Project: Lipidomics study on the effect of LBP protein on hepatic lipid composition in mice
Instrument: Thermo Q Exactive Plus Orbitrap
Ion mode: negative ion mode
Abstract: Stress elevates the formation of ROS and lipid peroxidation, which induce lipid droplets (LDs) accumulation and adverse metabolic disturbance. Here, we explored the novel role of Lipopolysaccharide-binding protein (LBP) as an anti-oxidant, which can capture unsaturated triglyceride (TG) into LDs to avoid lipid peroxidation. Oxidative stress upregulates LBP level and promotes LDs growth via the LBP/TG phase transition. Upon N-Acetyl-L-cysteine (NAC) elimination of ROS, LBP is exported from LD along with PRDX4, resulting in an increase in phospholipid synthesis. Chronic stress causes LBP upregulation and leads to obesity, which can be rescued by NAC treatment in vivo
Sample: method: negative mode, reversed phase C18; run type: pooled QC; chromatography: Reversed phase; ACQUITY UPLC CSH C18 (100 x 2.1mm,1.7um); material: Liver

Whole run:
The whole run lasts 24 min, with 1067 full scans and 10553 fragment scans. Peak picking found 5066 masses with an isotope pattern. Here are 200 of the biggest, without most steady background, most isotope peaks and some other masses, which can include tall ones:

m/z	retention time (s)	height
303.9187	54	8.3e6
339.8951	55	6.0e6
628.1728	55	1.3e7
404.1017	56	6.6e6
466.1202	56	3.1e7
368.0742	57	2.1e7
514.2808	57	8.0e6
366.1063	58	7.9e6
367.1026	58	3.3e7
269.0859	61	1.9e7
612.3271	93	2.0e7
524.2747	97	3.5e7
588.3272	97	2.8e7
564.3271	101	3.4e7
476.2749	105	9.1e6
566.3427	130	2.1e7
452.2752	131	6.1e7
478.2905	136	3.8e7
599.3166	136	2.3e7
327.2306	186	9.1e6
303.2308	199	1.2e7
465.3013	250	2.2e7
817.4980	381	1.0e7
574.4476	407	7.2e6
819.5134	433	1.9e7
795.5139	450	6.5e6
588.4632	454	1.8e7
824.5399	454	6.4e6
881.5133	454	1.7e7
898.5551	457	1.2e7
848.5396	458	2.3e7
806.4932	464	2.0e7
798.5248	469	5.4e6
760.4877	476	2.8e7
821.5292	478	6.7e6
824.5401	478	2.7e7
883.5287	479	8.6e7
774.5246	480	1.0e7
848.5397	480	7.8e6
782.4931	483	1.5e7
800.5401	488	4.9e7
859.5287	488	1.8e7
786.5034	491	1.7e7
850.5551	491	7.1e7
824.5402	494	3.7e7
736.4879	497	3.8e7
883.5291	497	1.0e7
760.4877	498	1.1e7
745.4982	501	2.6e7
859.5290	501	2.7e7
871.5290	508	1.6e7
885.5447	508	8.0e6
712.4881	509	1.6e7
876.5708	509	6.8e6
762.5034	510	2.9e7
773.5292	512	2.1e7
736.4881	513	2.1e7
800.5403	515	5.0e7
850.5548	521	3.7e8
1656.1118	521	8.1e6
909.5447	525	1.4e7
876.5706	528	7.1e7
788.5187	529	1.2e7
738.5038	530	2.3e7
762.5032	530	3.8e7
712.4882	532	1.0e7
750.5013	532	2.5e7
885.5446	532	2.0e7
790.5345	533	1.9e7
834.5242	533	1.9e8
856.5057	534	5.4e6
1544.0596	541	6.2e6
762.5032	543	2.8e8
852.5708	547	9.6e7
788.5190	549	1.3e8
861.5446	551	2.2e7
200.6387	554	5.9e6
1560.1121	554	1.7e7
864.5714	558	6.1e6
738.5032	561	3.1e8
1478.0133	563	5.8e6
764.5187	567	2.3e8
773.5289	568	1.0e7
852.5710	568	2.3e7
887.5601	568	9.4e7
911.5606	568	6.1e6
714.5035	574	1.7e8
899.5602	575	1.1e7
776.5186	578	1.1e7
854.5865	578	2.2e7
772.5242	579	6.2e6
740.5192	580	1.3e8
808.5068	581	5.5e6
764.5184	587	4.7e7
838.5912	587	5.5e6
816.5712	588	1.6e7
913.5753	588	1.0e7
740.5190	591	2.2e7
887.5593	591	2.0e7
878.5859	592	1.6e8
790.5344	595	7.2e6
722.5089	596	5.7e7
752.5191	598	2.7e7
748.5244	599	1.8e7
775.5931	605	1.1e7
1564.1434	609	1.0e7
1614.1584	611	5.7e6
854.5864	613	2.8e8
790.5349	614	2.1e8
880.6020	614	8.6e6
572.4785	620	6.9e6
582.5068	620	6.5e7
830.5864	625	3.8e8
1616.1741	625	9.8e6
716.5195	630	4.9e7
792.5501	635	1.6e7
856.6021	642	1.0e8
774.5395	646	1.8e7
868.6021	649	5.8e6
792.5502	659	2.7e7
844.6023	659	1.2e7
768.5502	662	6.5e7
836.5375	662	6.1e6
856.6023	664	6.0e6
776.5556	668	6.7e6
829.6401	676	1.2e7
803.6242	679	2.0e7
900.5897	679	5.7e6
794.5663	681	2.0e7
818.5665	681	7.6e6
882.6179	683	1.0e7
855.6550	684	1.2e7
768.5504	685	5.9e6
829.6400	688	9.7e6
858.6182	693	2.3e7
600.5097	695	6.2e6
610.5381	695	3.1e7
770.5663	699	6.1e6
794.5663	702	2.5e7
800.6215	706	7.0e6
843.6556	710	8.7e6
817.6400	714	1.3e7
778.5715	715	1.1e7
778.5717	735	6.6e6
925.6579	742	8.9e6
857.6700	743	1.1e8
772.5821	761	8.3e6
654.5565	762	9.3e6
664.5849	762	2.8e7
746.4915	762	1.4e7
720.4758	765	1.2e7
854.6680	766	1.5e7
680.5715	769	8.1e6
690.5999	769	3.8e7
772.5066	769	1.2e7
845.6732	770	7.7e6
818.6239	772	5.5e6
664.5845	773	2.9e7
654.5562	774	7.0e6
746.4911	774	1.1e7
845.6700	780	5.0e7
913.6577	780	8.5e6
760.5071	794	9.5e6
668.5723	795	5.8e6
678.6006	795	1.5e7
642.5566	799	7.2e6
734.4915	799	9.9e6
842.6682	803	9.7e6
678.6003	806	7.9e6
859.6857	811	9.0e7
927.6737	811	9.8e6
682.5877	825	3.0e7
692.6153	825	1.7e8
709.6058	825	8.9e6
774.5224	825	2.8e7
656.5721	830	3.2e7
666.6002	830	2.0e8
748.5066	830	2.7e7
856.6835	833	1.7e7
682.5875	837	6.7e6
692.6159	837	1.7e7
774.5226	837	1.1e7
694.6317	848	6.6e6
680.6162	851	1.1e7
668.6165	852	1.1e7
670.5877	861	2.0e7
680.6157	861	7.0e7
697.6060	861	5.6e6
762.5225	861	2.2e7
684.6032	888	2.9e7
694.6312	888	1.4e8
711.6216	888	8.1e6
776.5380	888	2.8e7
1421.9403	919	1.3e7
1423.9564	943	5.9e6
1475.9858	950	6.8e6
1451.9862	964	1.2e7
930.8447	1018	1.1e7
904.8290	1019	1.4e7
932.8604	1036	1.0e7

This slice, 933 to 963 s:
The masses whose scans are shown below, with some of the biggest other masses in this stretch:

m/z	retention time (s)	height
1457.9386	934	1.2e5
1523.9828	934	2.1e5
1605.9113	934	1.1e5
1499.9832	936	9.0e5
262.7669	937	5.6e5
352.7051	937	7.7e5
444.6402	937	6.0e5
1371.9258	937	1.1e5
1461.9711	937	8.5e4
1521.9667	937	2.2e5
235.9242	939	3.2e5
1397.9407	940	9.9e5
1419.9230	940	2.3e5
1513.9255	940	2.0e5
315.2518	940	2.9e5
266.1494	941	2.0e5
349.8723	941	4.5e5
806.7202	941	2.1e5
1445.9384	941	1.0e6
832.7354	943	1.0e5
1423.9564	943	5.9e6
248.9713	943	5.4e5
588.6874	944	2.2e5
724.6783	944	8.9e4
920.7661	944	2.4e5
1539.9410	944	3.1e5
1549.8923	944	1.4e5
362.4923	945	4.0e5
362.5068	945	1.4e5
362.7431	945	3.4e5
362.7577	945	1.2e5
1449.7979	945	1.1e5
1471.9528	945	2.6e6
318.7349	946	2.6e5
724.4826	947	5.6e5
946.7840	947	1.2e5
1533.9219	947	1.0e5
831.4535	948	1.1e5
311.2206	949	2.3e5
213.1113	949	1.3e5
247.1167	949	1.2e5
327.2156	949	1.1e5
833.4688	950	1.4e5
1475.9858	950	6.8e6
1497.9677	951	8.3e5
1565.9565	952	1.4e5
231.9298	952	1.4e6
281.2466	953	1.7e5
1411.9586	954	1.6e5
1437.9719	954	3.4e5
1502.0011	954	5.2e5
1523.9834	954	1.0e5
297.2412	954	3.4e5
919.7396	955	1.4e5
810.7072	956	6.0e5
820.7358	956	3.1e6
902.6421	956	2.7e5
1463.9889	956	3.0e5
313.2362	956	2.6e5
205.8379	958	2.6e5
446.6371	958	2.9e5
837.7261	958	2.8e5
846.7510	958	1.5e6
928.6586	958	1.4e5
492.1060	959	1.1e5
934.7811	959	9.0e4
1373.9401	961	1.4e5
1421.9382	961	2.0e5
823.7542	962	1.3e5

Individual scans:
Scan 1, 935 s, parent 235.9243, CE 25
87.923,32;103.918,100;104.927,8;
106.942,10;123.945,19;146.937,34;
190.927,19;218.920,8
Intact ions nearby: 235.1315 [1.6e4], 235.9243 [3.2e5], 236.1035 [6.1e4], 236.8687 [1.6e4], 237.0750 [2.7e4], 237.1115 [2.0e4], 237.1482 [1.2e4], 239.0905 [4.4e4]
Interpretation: Reads as inorganic or metal-containing ion. Estimated probability 0.80.

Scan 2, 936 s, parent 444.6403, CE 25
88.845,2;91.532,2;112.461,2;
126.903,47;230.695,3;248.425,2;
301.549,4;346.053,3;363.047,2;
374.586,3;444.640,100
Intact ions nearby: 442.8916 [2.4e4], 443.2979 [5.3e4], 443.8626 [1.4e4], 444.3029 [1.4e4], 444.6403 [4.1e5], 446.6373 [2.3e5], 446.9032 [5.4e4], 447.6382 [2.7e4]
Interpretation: Reads as inorganic or metal-containing ion. This scan alone may not settle the call. Estimated probability 0.78.

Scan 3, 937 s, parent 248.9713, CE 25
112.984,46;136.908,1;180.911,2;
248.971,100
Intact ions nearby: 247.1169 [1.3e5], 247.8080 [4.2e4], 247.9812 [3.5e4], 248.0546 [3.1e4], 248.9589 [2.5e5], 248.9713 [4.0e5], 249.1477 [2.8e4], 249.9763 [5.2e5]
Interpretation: Reads as inorganic or metal-containing ion. Estimated probability 0.80.

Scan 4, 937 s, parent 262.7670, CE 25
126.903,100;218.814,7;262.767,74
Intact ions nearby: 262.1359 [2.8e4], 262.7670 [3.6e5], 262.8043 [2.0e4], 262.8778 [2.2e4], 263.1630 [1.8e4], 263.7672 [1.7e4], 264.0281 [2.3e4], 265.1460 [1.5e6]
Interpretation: Reads as inorganic or metal-containing ion. Estimated probability 0.80.

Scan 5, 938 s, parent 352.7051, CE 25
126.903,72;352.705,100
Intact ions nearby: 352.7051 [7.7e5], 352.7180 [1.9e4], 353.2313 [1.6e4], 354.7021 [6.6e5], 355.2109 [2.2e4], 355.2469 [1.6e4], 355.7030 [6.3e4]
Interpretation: Reads as inorganic or metal-containing ion. This scan alone may not settle the call. Estimated probability 0.78.

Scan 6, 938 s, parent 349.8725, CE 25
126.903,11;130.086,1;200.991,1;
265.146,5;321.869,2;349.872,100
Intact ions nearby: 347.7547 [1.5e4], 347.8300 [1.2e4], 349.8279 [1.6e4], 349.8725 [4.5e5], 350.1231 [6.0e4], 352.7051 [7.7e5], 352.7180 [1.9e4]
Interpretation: Reads as inorganic or metal-containing ion. This scan alone may not settle the call. Estimated probability 0.78.

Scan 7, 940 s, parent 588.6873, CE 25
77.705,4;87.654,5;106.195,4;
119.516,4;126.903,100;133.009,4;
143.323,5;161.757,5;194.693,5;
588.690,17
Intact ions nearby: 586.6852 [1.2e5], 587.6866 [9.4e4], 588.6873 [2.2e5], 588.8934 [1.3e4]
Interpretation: Reads as inorganic or metal-containing ion. This scan alone may not settle the call. Estimated probability 0.78.

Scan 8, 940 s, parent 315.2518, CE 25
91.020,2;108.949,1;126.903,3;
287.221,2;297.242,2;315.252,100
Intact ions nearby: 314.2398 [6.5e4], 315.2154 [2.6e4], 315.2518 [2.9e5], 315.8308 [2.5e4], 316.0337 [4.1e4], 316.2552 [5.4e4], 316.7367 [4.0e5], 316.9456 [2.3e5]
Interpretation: Best ion formula, uncertain: C18H35O4-.

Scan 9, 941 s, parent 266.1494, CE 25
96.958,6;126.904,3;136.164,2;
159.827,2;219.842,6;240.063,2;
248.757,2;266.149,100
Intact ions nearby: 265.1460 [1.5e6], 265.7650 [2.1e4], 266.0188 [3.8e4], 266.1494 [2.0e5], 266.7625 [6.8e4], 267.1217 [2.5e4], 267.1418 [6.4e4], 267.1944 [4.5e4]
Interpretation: Best ion formula, uncertain: C12H25O4S-. What was isolated is the M+1 isotope of that ion.

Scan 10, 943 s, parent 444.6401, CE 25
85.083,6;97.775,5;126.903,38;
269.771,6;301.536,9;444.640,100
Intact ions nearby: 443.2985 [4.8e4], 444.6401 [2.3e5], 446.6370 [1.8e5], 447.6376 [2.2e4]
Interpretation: Reads as inorganic or metal-containing ion. This scan alone may not settle the call. Estimated probability 0.78.

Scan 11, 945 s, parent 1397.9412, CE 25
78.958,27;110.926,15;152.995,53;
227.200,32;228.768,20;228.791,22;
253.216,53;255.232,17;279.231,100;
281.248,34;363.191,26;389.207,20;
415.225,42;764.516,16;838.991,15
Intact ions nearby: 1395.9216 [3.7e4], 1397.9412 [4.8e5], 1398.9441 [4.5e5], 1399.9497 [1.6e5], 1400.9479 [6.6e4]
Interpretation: Tentatively the lipid CL 68:5 (C77H140O17P2, [M-H]-). Estimated probability 0.52.
Annotated peaks:
- 78.958 = O3P-
- 152.995 = C3H6O5P-
- 227.200 = C14H27O2-
- 279.231 = C18H31O2-
- 363.191 = C17H32O6P-
- 389.207 = C19H34O6P-
- 415.225 = C28H31O3-

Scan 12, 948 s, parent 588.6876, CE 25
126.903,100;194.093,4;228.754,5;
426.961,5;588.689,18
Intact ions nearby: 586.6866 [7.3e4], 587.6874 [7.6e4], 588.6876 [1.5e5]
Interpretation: Reads as inorganic or metal-containing ion. Estimated probability 0.65.

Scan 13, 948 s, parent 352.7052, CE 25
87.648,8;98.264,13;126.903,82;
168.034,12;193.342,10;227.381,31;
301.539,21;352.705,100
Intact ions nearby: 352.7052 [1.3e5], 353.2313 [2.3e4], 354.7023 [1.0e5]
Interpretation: Reads as inorganic or metal-containing ion. This scan alone may not settle the call. Estimated probability 0.78.

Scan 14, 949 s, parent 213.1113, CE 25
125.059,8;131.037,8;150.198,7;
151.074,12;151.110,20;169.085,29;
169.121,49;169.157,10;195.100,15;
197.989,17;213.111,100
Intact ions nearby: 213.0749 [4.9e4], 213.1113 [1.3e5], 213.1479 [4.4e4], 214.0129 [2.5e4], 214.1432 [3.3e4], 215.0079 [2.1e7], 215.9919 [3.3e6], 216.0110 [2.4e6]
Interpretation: Neutral losses: H2O to 195.100, CO2 to 169.121.

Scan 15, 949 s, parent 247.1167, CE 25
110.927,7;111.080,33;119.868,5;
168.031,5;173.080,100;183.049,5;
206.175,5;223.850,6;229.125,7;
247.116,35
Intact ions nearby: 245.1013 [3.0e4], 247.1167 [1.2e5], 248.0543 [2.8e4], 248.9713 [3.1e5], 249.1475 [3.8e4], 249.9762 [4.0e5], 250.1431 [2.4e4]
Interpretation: Best ion formula, uncertain: C11H19O6-. This ion alone may not settle the call. Estimated probability 0.81.
Annotated peaks:
- 111.080 = C7H11O-
- 173.080 = C8H13O4- (C3H6O2 lost)
- 247.116 = C11H19O6- precursor

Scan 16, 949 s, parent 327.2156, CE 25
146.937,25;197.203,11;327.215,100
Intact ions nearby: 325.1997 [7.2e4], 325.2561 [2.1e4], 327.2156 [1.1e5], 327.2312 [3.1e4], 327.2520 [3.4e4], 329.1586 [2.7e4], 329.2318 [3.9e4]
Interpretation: Best ion formula, uncertain: C18H31O5-. This ion alone may not settle the call.

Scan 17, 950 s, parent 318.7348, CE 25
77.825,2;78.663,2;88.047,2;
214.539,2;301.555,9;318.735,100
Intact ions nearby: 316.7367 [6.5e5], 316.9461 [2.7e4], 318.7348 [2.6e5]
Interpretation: Reads as inorganic or metal-containing ion. This scan alone may not settle the call. Estimated probability 0.78.

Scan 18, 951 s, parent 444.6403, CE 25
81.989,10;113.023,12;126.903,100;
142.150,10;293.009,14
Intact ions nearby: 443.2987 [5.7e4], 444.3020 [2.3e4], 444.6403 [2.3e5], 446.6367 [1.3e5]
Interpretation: Reads as inorganic or metal-containing ion. This scan alone may not settle the call. Estimated probability 0.78.

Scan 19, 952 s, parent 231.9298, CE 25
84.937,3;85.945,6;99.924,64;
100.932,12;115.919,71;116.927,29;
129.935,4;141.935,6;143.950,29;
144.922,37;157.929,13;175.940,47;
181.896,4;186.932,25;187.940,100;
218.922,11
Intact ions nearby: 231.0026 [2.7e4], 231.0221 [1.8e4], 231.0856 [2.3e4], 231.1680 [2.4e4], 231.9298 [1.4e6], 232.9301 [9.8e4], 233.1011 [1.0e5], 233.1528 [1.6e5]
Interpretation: Reads as inorganic or metal-containing ion. Estimated probability 0.80.

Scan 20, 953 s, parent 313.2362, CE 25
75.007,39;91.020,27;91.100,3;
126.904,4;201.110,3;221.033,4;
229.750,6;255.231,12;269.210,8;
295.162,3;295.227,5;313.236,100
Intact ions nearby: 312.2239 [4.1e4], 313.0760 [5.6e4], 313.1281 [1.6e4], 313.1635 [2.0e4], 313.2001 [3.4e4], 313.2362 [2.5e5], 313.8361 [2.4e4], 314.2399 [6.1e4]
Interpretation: Best ion formula, uncertain: C18H33O4-. This scan alone may not settle the call.

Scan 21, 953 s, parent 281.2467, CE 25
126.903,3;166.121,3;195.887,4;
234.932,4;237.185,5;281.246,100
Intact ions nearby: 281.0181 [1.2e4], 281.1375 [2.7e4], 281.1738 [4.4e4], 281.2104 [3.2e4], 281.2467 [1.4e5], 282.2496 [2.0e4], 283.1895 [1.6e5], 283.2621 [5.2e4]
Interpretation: Composition C18H33O2-; not identified further. May be an in-source fragment.

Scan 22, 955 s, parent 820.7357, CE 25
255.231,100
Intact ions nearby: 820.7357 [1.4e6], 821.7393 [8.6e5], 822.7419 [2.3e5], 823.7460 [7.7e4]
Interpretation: Best ion formula, uncertain: C51H98NO6-. Estimated probability 0.90. Likely class: Fatty Acyls.
Annotated peaks:
- 255.231 = C16H31O2-

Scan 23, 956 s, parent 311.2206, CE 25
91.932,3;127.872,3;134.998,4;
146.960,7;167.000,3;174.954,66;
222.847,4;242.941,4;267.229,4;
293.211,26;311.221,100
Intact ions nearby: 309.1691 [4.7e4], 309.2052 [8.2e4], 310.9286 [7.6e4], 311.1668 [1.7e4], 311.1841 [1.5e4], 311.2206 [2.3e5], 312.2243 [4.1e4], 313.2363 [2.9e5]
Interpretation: Best ion formula, uncertain: C18H31O4-.

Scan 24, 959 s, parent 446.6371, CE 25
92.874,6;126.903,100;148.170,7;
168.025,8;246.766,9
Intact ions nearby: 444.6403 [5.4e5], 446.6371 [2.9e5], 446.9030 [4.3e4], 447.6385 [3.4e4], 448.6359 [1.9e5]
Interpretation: Reads as inorganic or metal-containing ion. Estimated probability 0.65.

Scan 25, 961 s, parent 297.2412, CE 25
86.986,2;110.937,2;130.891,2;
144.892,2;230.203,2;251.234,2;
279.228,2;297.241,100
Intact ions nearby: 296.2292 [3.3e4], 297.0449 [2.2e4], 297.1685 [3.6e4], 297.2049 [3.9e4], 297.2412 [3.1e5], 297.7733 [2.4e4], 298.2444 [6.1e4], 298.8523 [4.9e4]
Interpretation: Best ion formula, uncertain: C18H33O3-. This scan alone may not settle the call.

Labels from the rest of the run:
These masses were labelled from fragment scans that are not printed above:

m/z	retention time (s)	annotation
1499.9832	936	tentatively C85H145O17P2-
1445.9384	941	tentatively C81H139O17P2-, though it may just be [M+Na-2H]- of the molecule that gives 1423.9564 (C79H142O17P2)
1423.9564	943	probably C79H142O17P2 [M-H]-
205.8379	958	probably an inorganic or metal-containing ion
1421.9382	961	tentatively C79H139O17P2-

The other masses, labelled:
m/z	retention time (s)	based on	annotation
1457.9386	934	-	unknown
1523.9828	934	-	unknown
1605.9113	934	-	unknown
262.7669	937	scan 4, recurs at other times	probably an inorganic or metal-containing ion (perhaps background, or a peak's tail)
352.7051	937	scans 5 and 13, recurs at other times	probably an inorganic or metal-containing ion (perhaps background, or a peak's tail)
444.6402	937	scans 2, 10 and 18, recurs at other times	probably an inorganic or metal-containing ion (perhaps background, or a peak's tail)
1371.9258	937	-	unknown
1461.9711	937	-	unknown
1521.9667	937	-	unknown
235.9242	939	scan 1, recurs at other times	probably an inorganic or metal-containing ion (perhaps background, or a peak's tail)
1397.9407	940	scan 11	tentatively CL 68:5, C77H140O17P2 [M-H]-
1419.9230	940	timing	probably [M+Na-2H]- of the molecule that gives 1397.9407 (tentatively CL 68:5)
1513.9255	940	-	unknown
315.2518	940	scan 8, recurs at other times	tentatively C18H35O4- (perhaps background, or a peak's tail)
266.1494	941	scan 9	perhaps an isotope peak of C12H25O4S-
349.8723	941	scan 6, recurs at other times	probably an inorganic or metal-containing ion (perhaps background, or a peak's tail)
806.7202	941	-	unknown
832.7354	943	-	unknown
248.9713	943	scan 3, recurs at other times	probably an inorganic or metal-containing ion (perhaps background, or a peak's tail)
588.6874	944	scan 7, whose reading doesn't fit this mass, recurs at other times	unknown (perhaps background, or a peak's tail)
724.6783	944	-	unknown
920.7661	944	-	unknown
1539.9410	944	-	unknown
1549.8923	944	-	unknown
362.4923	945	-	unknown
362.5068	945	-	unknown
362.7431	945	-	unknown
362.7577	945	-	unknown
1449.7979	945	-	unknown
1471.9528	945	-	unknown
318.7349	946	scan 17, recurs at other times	probably an inorganic or metal-containing ion (perhaps background, or a peak's tail)
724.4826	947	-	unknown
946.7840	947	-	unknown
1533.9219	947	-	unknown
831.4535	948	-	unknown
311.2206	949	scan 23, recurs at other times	tentatively C18H31O4- (perhaps background, or a peak's tail)
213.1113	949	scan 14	unknown
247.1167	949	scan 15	tentatively C11H19O6-
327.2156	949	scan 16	tentatively C18H31O5-
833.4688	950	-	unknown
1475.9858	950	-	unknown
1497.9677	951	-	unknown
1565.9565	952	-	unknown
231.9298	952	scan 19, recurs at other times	probably an inorganic or metal-containing ion (perhaps background, or a peak's tail)
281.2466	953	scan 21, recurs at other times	probably C18H33O2- (perhaps background, or a peak's tail)
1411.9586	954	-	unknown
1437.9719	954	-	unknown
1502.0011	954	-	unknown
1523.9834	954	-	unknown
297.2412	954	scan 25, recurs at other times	tentatively C18H33O3- (perhaps background, or a peak's tail)
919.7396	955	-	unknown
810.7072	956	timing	probably [M+Cl]- of the molecule that gives 820.7358 (tentatively C50H97NO4)
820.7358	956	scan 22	tentatively C51H98NO6-, which with 810.7072 and 837.7261 fits [M+HCOO]- of C50H97NO4
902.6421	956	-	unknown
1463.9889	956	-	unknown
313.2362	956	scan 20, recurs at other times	tentatively C18H33O4- (perhaps background, or a peak's tail)
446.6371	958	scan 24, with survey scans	probably an isotope peak of 444.6402
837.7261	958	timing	probably [M+NO3]- of the molecule that gives 820.7358 (tentatively C50H97NO4)
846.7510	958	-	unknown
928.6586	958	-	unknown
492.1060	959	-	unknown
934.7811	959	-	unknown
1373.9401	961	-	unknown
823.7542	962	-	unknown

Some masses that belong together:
- At 940 s, 2 masses probably come from one molecule, tentatively CL 68:5 (C77H140O17P2): 1397.9407 [M-H]- and 1419.9230 [M+Na-2H]-.
- At 956 s, 3 masses probably come from one molecule, C50H97NO4: 820.7358 [M+HCOO]-, 810.7072 [M+Cl]- and 837.7261 [M+NO3]-.